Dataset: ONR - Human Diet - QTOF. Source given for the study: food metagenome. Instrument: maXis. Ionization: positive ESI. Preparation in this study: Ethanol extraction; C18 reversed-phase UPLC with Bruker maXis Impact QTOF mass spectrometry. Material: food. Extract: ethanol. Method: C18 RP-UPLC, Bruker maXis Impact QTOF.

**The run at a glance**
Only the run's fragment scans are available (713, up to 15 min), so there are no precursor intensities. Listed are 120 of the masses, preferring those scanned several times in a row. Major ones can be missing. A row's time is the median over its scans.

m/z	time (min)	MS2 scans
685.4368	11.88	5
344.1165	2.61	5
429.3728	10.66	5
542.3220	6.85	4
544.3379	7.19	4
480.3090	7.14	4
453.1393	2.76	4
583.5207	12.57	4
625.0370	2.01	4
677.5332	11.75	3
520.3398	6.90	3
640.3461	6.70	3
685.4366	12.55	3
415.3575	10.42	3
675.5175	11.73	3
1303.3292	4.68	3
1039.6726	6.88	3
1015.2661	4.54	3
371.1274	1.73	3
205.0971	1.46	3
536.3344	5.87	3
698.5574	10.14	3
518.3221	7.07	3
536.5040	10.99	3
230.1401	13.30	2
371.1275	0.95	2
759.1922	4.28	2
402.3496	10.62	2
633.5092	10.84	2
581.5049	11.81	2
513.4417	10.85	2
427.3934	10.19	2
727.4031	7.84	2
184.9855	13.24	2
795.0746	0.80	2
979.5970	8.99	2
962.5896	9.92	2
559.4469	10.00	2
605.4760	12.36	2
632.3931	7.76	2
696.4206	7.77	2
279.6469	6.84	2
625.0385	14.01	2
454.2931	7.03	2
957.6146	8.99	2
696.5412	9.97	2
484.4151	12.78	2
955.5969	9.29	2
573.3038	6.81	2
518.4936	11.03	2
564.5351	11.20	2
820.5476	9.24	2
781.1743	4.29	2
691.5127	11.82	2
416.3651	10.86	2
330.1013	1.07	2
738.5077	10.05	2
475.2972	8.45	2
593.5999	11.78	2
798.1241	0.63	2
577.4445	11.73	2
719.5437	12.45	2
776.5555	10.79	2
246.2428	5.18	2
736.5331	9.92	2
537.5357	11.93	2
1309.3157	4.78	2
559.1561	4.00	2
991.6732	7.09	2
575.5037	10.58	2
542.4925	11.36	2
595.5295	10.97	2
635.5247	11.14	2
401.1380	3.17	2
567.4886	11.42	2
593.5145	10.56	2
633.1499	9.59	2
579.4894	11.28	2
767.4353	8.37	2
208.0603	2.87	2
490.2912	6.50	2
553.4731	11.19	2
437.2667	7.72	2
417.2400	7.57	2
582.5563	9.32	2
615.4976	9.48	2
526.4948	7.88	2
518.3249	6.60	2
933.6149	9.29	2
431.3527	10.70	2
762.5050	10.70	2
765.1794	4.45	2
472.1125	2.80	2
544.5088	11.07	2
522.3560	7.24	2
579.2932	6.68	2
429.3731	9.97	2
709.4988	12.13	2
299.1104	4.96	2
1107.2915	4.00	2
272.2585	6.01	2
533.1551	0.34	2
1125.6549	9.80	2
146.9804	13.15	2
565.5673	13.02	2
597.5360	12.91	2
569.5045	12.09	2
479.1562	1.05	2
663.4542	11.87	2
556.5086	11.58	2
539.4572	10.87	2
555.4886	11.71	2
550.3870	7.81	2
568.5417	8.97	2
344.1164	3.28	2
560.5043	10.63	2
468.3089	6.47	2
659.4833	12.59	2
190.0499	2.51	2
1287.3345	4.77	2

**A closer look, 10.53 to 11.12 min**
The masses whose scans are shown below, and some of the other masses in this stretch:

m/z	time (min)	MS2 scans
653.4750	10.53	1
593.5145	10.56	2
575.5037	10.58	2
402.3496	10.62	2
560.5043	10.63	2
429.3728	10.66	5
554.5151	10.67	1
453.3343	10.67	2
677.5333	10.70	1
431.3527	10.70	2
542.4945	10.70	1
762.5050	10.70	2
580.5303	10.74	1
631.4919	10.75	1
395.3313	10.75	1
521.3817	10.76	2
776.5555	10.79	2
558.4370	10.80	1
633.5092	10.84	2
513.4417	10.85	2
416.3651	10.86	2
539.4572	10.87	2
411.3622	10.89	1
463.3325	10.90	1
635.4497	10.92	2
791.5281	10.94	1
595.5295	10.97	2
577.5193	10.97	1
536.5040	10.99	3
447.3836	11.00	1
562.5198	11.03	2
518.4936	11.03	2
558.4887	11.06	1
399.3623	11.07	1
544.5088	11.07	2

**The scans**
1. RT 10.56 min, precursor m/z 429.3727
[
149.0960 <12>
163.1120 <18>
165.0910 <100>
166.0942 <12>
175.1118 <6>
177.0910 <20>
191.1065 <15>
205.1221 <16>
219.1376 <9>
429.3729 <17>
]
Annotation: Ion C29H49O2+, likely [M+H]+ of C29H48O2; structure open. Estimated probability 0.73. Class: Prenol lipids.
Annotated peaks: 429.3729: precursor; 219.1376: C14H19O2+; 205.1221: C13H17O2+; 191.1065: C12H15O2+; 177.0910: C11H13O2+; 175.1118: C12H15O+; 165.0910: C10H13O2+; 163.1120: C11H15O+; 149.0960: C10H13O+

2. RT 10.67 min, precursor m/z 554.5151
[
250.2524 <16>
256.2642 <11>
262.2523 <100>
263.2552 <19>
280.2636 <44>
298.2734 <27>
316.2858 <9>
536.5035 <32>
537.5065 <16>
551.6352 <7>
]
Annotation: The ion is C34H68NO4+. Estimated probability 1.00.
Annotated peaks: 536.5035: C34H66NO3+ loss of H2O; 316.2858: C18H38NO3+; 298.2734: C18H36NO2+; 280.2636: C18H34NO+; 262.2523: C18H32N+; 256.2642: C16H34NO+; 250.2524: C17H32N+

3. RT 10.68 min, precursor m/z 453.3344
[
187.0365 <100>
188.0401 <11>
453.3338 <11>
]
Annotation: Tentative composition C28H46NaO3+. Estimated probability 0.58.
Candidates for C28H46O3 [M+Na]+, with the chance of each: Cc1c(O)cc2c(c1C=O)OC(C)(CCCC(C)CCCC(C)CCCC(C)C)CC2, p=0.11; Cc1cc(O)c(C=O)c2c1OC(C)(CCCC(C)CCCC(C)CCCC(C)C)CC2, p=0.10; CC(=O)c1c(O)ccc2c1OC(C)(CCCC(C)CCCC(C)CCCC(C)C)CC2, p=0.06; CC(=O)c1cc2c(cc1O)OC(C)(CCCC(C)CCCC(C)CCCC(C)C)CC2, p=0.04; not listed, p=0.69
Annotated peaks: 453.3338: precursor; 187.0365: C9H8NaO3+

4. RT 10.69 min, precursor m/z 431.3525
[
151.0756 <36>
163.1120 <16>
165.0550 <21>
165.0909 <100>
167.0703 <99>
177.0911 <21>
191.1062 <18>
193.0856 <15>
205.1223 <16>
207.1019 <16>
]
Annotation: Tentative composition C28H47O3+. A better scan would help confirm this. Estimated probability 0.70.
Candidates for C28H46O3 [M+H]+, with the chance of each: CC1=C(C)C2=C(CCC(C)(CCCC(C)CCCC(C)CCCC(C)C)O2)C(=O)C1=O, p=0.07; CC(=CCC1=C(O)C(C)=C(C)C(=O)C1=O)CCCC(C)CCCC(C)CCCC(C)C, p=0.04; Cc1c(O)cc2c(c1C)OC(C)(CCCC(C)CCCC(C)CCCC(C)C)CC2=O, p=0.03; not listed, p=0.86
Annotated peaks: 207.1019: C12H15O3+; 205.1223: C13H17O2+; 193.0856: C11H13O3+; 191.1062: C12H15O2+; 177.0911: C11H13O2+; 167.0703: C9H11O3+; 165.0909: C10H13O2+; 165.0550: C9H9O3+; 163.1120: C11H15O+; 151.0756: C9H11O2+

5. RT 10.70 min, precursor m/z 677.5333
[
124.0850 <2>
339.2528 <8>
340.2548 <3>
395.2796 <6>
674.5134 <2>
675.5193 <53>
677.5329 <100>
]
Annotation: Likely inorganic or metal-containing ion. Estimated probability 0.80.

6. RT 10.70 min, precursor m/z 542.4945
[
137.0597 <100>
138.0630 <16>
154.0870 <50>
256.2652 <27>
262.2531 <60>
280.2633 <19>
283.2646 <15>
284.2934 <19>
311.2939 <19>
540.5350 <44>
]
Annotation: Tentative composition C36H64NO2+. Estimated probability 0.90.
Annotated peaks: 311.2939: C20H39O2+; 280.2633: C18H34NO+; 262.2531: C18H32N+; 154.0870: C8H12NO2+; 137.0597: C8H9O2+

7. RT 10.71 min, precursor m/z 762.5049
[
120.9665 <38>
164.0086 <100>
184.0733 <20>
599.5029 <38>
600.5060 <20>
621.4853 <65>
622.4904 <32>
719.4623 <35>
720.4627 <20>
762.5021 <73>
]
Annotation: The ion is C41H74NNaO8P+. Estimated probability 0.95. Class: Glycerophospholipids.
Annotated peaks: 762.5021: precursor; 719.4623: C39H69NaO8P+ loss of C2H5N; 621.4853: C39H66NaO4+; 164.0086: C2H8NNaO4P+

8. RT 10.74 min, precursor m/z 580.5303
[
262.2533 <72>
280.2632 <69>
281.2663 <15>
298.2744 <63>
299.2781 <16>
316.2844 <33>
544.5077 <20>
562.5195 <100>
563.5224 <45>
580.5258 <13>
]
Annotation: A weak lead: Cer 36:2;O3, C36H69NO4, [M+H]+. Estimated probability 0.51.
Annotated peaks: 580.5258: precursor; 562.5195: C36H68NO3+ loss of H2O; 544.5077: C36H66NO2+ loss of 2 H2O; 316.2844: C18H38NO3+; 298.2744: C18H36NO2+; 280.2632: C18H34NO+; 262.2533: C18H32N+

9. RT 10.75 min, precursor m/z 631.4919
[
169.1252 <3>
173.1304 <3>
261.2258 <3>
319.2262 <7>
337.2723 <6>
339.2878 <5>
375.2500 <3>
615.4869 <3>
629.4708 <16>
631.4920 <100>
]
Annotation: The ion is C37H68NaO6+. Estimated probability 0.98. Class: Glycerolipids. A better scan would help confirm this.
Annotated peaks: 631.4920: precursor; 375.2500: C21H36NaO4+; 339.2878: C19H40NaO3+; 337.2723: C19H38NaO3+; 319.2262: C20H31O3+

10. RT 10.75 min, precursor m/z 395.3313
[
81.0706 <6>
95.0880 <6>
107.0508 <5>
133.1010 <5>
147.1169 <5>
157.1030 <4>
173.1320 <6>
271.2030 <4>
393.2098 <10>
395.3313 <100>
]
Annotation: Small ions: 173.1320 C13H17+, 147.1169 C11H15+, 133.1010 C10H13+. No confident formula. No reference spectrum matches.

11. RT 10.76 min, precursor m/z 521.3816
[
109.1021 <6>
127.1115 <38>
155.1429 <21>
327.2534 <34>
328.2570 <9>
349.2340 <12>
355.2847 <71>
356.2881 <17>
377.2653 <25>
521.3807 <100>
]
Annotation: Tentative composition C29H54NaO6+.
Annotated peaks: 521.3807: precursor; 377.2653: C21H38NaO4+; 355.2847: C21H39O4+; 349.2340: C19H34NaO4+; 327.2534: C19H35O4+; 155.1429: C10H19O+; 127.1115: C8H15O+; 109.1021: C8H13+

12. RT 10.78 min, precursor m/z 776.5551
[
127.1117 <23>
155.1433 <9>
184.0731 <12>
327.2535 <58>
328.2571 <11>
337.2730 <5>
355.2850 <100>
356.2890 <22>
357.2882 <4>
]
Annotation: Small ions: 155.1433 C10H19O+, 127.1117 C8H15O+. No confident formula. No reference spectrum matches.

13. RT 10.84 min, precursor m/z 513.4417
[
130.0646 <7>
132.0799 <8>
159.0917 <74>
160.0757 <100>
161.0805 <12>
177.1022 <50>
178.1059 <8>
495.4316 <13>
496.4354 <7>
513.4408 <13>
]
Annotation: Likely N-[2-(5-hydroxy-1H-indol-3-yl)ethyl]tricosanamide, CCCCCCCCCCCCCCCCCCCCCCC(=O)NCCc1c[nH]c2ccc(O)cc12 or a close isomer (C33H56N2O2, [M+H]+). Estimated probability 0.73. Class: Indoles and derivatives.
Annotated peaks: 513.4408: precursor; 495.4316: C33H55N2O+ loss of H2O; 177.1022: C10H13N2O+; 160.0757: C10H10NO+; 159.0917: C10H11N2+; 132.0799: C9H10N+; 130.0646: C9H8N+

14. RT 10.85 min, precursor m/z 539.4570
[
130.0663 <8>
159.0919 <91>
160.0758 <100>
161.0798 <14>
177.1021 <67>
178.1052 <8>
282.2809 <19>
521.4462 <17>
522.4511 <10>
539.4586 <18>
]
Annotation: Ion C35H59N2O2+, likely [M+H]+ of C35H58N2O2; structure open. Estimated probability 0.95. Class: Indoles and derivatives.
Annotated peaks: 539.4586: precursor; 521.4462: C35H57N2O+ loss of H2O; 177.1021: C10H13N2O+; 160.0758: C10H10NO+; 159.0919: C10H11N2+

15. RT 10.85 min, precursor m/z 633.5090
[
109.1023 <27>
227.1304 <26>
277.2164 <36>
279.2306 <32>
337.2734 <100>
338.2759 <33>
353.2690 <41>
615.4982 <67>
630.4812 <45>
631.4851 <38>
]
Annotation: Tentative composition C39H69O6+.
Annotated peaks: 615.4982: C39H67O5+ loss of H2O; 353.2690: C21H37O4+; 337.2734: C21H37O3+; 277.2164: C18H29O2+

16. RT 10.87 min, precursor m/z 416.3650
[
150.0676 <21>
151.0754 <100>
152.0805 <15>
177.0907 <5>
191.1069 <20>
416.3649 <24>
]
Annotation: Formula candidates: C24H51NO2P+, score 0.11. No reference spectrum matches.

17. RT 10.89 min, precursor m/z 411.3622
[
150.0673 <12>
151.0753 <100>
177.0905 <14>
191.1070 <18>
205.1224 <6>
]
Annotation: Tentative composition C29H47O+. Another ion of the same compound would help confirm this. Some main peaks are unassigned, so the spectrum may be mixed.

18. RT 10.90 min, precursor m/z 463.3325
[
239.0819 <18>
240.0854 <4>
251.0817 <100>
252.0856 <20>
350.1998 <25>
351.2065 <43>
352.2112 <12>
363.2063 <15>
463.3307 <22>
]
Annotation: [M+H]+ of C30H42N2O2; a weak lead is 1,4-bis(octylamino)anthracene-9,10-dione, CCCCCCCCNc1ccc(NCCCCCCCC)c2c1C(=O)c1ccccc1C2=O or something close to it. Estimated probability 0.52. Class: Anthracenes.
Candidates for C30H42N2O2 [M+H]+, with the chance of each: 1,4-bis(octylamino)anthracene-9,10-dione, CCCCCCCCNc1ccc(NCCCCCCCC)c2c1C(=O)c1ccccc1C2=O, p=0.26; 1,4-bis(2-ethylhexylamino)anthracene-9,10-dione, CCCCC(CC)CNc1ccc(NCC(CC)CCCC)c2c1C(=O)c1ccccc1C2=O, p=0.26; not listed, p=0.48
Annotated peaks: 463.3307: precursor; 363.2063: C23H27N2O2+; 351.2065: C22H27N2O2+; 350.1998: C22H26N2O2+•; 251.0817: C15H11N2O2+; 239.0819: C14H11N2O2+

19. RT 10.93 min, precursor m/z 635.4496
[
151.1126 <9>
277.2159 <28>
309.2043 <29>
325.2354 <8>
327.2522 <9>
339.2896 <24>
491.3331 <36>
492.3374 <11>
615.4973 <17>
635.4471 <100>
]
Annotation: [M+Na]+ of C35H64O8; a weak lead is CCCCCCCCC(O)C(O)CCC(O)C1CCC(C(O)CCCCCCCCCCC(O)CC2=CC(C)OC2=O)O1 or something close to it. Estimated probability 0.50.
Annotated peaks: 635.4471: precursor; 491.3331: C27H48NaO6+; 339.2896: C21H39O3+; 327.2522: C19H35O4+; 325.2354: C17H34NaO4+; 309.2043: C16H30NaO4+; 277.2159: C18H29O2+; 151.1126: C10H15O+

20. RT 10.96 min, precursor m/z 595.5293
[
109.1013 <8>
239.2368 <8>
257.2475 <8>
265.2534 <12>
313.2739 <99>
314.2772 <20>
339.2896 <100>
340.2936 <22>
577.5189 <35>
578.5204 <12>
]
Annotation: Tentative composition C37H71O5+.
Annotated peaks: 577.5189: C37H69O4+ loss of H2O; 339.2896: C21H39O3+; 313.2739: C19H37O3+; 265.2534: C18H33O+; 257.2475: C16H33O2+; 239.2368: C16H31O+; 109.1013: C8H13+

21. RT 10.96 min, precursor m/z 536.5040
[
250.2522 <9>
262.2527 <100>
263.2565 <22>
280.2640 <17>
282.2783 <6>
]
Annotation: A weak lead: Cer 34:2;O2, C34H65NO3, [M+H]+. Estimated probability 0.54.
Annotated peaks: 282.2783: C18H36NO+; 280.2640: C18H34NO+; 262.2527: C18H32N+; 250.2522: C17H32N+

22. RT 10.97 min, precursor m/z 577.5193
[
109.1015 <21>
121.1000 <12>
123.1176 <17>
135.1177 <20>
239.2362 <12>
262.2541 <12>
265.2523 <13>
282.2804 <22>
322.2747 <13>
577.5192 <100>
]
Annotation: The ion is C37H69O4+.

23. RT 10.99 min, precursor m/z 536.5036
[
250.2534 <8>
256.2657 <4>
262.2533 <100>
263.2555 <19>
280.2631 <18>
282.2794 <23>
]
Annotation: A weak lead: Cer 34:2;O2, C34H65NO3, [M+H]+. Estimated probability 0.53.
Annotated peaks: 282.2794: C18H36NO+; 280.2631: C18H34NO+; 262.2533: C18H32N+; 250.2534: C17H32N+

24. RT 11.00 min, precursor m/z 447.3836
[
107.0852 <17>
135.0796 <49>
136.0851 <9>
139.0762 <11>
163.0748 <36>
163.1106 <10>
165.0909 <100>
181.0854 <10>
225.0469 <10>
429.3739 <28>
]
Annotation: Ion C29H51O3+, likely [M+H]+ of C29H50O3; structure open. Estimated probability 0.85. Class: Prenol lipids.
Candidates for C29H50O3 [M+H]+, with the chance of each: Tocopherylquinone, CC1=C(C)C(=O)C(CCC(C)(O)CCCC(C)CCCC(C)CCCC(C)C)=C(C)C1=O, p=0.50; CC1=C(C)C(=O)C2(CCC(C)CCCC(C)CCCC(C)CCCC(C)C)OC2(C)C1=O, p=0.06; CC1=C(C)C2=C(CCC(C)(CCCC(C)CCCC(C)CCCC(C)C)O2)C(C)(O)C1=O, p=0.06; Cc1c(O)c(C)c2c(c1CO)OC(C)(CCCC(C)CCCC(C)CCCC(C)C)CC2, p=0.05; CC1=C(C)C(C)(O)C(=O)C2=C1OC(C)(CCCC(C)CCCC(C)CCCC(C)C)CC2, p=0.04; not listed, p=0.29
Annotated peaks: 429.3739: C29H49O2+ loss of H2O; 181.0854: C10H13O3+; 165.0909: C10H13O2+; 163.0748: C10H11O2+; 139.0762: C8H11O2+; 135.0796: C9H11O+; 107.0852: C8H11+

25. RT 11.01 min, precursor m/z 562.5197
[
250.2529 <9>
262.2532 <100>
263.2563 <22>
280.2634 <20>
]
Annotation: Probably Cer 36:3;O2, C36H67NO3, as [M+H]+. Estimated probability 0.77.
Annotated peaks: 280.2634: C18H34NO+; 262.2532: C18H32N+; 250.2529: C17H32N+

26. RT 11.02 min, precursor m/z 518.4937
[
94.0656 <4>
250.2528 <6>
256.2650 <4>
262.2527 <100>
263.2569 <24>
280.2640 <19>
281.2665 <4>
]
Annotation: Elutes with scan 21, and together they fit one molecule, C34H65NO3, as [M+H]+ there and [M+H-H2O]+ here. That would make the ion C34H64NO2+.
Annotated peaks: 280.2640: C18H34NO+; 262.2527: C18H32N+; 250.2528: C17H32N+; 94.0656: C6H8N+

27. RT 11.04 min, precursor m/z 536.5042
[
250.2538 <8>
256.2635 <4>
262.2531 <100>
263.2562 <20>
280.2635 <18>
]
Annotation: A weak lead: Cer 34:2;O2, C34H65NO3, [M+H]+. Estimated probability 0.54.
Annotated peaks: 280.2635: C18H34NO+; 262.2531: C18H32N+; 256.2635: C16H34NO+; 250.2538: C17H32N+

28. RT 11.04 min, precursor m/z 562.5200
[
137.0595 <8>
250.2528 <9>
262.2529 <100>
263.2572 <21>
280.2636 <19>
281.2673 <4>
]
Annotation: Probably Cer 36:3;O2, C36H67NO3, as [M+H]+. Estimated probability 0.77.
Annotated peaks: 280.2636: C18H34NO+; 262.2529: C18H32N+; 250.2528: C17H32N+; 137.0595: C8H9O2+

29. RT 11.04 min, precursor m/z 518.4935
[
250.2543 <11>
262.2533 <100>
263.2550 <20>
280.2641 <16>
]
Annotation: Elutes with scan 21, and together they fit one molecule, C34H65NO3, as [M+H]+ there and [M+H-H2O]+ here. A weak lead: Cer 34:2;O2, C34H65NO3, [M+H-H2O]+. A better scan would help confirm this. Estimated probability 0.62.
Annotated peaks: 280.2641: C18H34NO+; 262.2533: C18H32N+

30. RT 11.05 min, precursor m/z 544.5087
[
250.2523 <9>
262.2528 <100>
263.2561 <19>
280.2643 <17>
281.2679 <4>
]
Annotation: Appears at about the same time as scan 25, and together they fit one molecule, C36H67NO3, as [M+H]+ there and [M+H-H2O]+ here. Without that clue: Formula candidates: C36H66NO2+, score 0.74. If right, neutral C36H65NO2, [M+H]+. Assuming C36H66NO2+: assigned ions: 280.2643 C18H34NO+, 262.2528 C18H32N+, 250.2523 C17H32N+. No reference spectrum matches.

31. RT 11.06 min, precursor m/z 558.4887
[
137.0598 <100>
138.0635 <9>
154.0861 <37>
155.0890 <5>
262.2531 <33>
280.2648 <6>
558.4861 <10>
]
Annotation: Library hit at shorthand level: FA 28:1 amide of dopamine | C36H63NO3 | [M+H]+. Belongs to N-acyl amide.
Annotated peaks: 558.4861: precursor; 154.0861: C8H12NO2+; 137.0598: C8H9O2+

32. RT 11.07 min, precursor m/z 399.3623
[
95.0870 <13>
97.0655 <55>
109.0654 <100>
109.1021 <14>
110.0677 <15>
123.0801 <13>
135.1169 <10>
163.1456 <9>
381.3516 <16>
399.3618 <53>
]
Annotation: Tentatively campest-4-en-3-one, CC(C)C(C)CCC(C)C1CCC2C3CCC4=CC(=O)CCC4(C)C3CCC12C (C28H46O, [M+H]+). Estimated probability 0.68.
Candidates for C28H46O [M+H]+, with the chance of each: campest-4-en-3-one, CC(C)C(C)CCC(C)C1CCC2C3CCC4=CC(=O)CCC4(C)C3CCC12C, p=0.68; CCC(C)CCCC(C)C1CCC2C3CCC4=CC(=O)CCC4(C)C3CCC12C, p=0.03; not listed, p=0.29
Annotated peaks: 399.3618: precursor; 381.3516: C28H45+ loss of H2O; 135.1169: C10H15+; 123.0801: C8H11O+; 109.1021: C8H13+; 109.0654: C7H9O+; 97.0655: C6H9O+

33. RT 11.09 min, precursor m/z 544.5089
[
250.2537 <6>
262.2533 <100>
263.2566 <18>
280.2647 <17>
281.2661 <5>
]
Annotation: Comes out with scan 25, and together they fit one molecule, C36H67NO3, as [M+H]+ there and [M+H-H2O]+ here. So this ion is probably C36H66NO2+.
Annotated peaks: 280.2647: C18H34NO+; 262.2533: C18H32N+; 250.2537: C17H32N+

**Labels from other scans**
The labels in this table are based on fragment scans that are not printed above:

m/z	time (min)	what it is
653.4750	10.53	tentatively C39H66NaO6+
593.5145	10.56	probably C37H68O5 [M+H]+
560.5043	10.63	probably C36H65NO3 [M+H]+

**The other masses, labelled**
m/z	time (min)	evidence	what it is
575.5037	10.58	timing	probably [M+H-H2O]+ of the molecule that gives 593.5145 (C37H68O5)
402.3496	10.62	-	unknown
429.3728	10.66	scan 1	probably C29H48O2 [M+H]+
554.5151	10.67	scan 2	C34H68NO4+
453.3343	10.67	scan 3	tentatively C28H46NaO3+
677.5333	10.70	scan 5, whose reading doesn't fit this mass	unknown
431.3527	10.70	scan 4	tentatively C28H47O3+
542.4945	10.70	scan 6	tentatively C36H64NO2+
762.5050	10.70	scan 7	C41H74NNaO8P+
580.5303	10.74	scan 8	tentatively Cer 36:2;O3, C36H69NO4 [M+H]+
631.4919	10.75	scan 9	probably C37H68NaO6+
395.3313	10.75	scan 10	unknown
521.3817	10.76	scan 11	tentatively C29H54NaO6+
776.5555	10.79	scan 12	unknown
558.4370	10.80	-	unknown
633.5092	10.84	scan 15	tentatively C39H69O6+
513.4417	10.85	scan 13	likely N-[2-(5-hydroxy-1H-indol-3-yl)ethyl]tricosanamide or an isomer, C33H56N2O2 [M+H]+
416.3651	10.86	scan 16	unknown
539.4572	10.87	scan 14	probably C35H58N2O2 [M+H]+
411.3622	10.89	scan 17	tentatively C29H47O+ (the spectrum may be mixed)
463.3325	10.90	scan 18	tentatively 1,4-bis(octylamino)anthracene-9,10-dione or an isomer, C30H42N2O2 [M+H]+, usually a lab contaminant
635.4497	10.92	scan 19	tentatively CCCCCCCCC(O)C(O)CCC(O)C1CCC(C(O)CCCCCCCCCCC(O)CC2=CC(C)OC2=O)O1 or an isomer, C35H64O8 [M+Na]+
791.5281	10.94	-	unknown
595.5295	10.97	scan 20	tentatively C37H71O5+
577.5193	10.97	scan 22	probably C37H69O4+
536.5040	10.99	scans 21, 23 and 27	tentatively Cer 34:2;O2, C34H65NO3 [M+H]+
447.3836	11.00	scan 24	probably C29H50O3 [M+H]+
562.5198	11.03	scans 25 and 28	likely Cer 36:3;O2, C36H67NO3 [M+H]+
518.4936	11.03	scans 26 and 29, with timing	probably [M+H-H2O]+ of the molecule that gives 536.5040 (tentatively Cer 34:2;O2)
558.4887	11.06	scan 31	putatively FA 28:1 amide of dopamine, C36H63NO3 [M+H]+
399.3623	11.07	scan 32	tentatively campest-4-en-3-one, C28H46O [M+H]+
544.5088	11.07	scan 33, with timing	probably [M+H-H2O]+ of the molecule that gives 562.5198 (likely Cer 36:3;O2)

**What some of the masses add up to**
- At 10.56 min, 2 masses probably come from one molecule, C37H68O5: 593.5145 [M+H]+ and 575.5037 [M+H-H2O]+.
- At 10.99 min, 2 masses probably come from one molecule, tentatively Cer 34:2;O2 (C34H65NO3): 536.5040 [M+H]+ and 518.4936 [M+H-H2O]+.
- At 11.03 min, 2 masses probably come from one molecule, likely Cer 36:3;O2 (C36H67NO3): 562.5198 [M+H]+ and 544.5088 [M+H-H2O]+.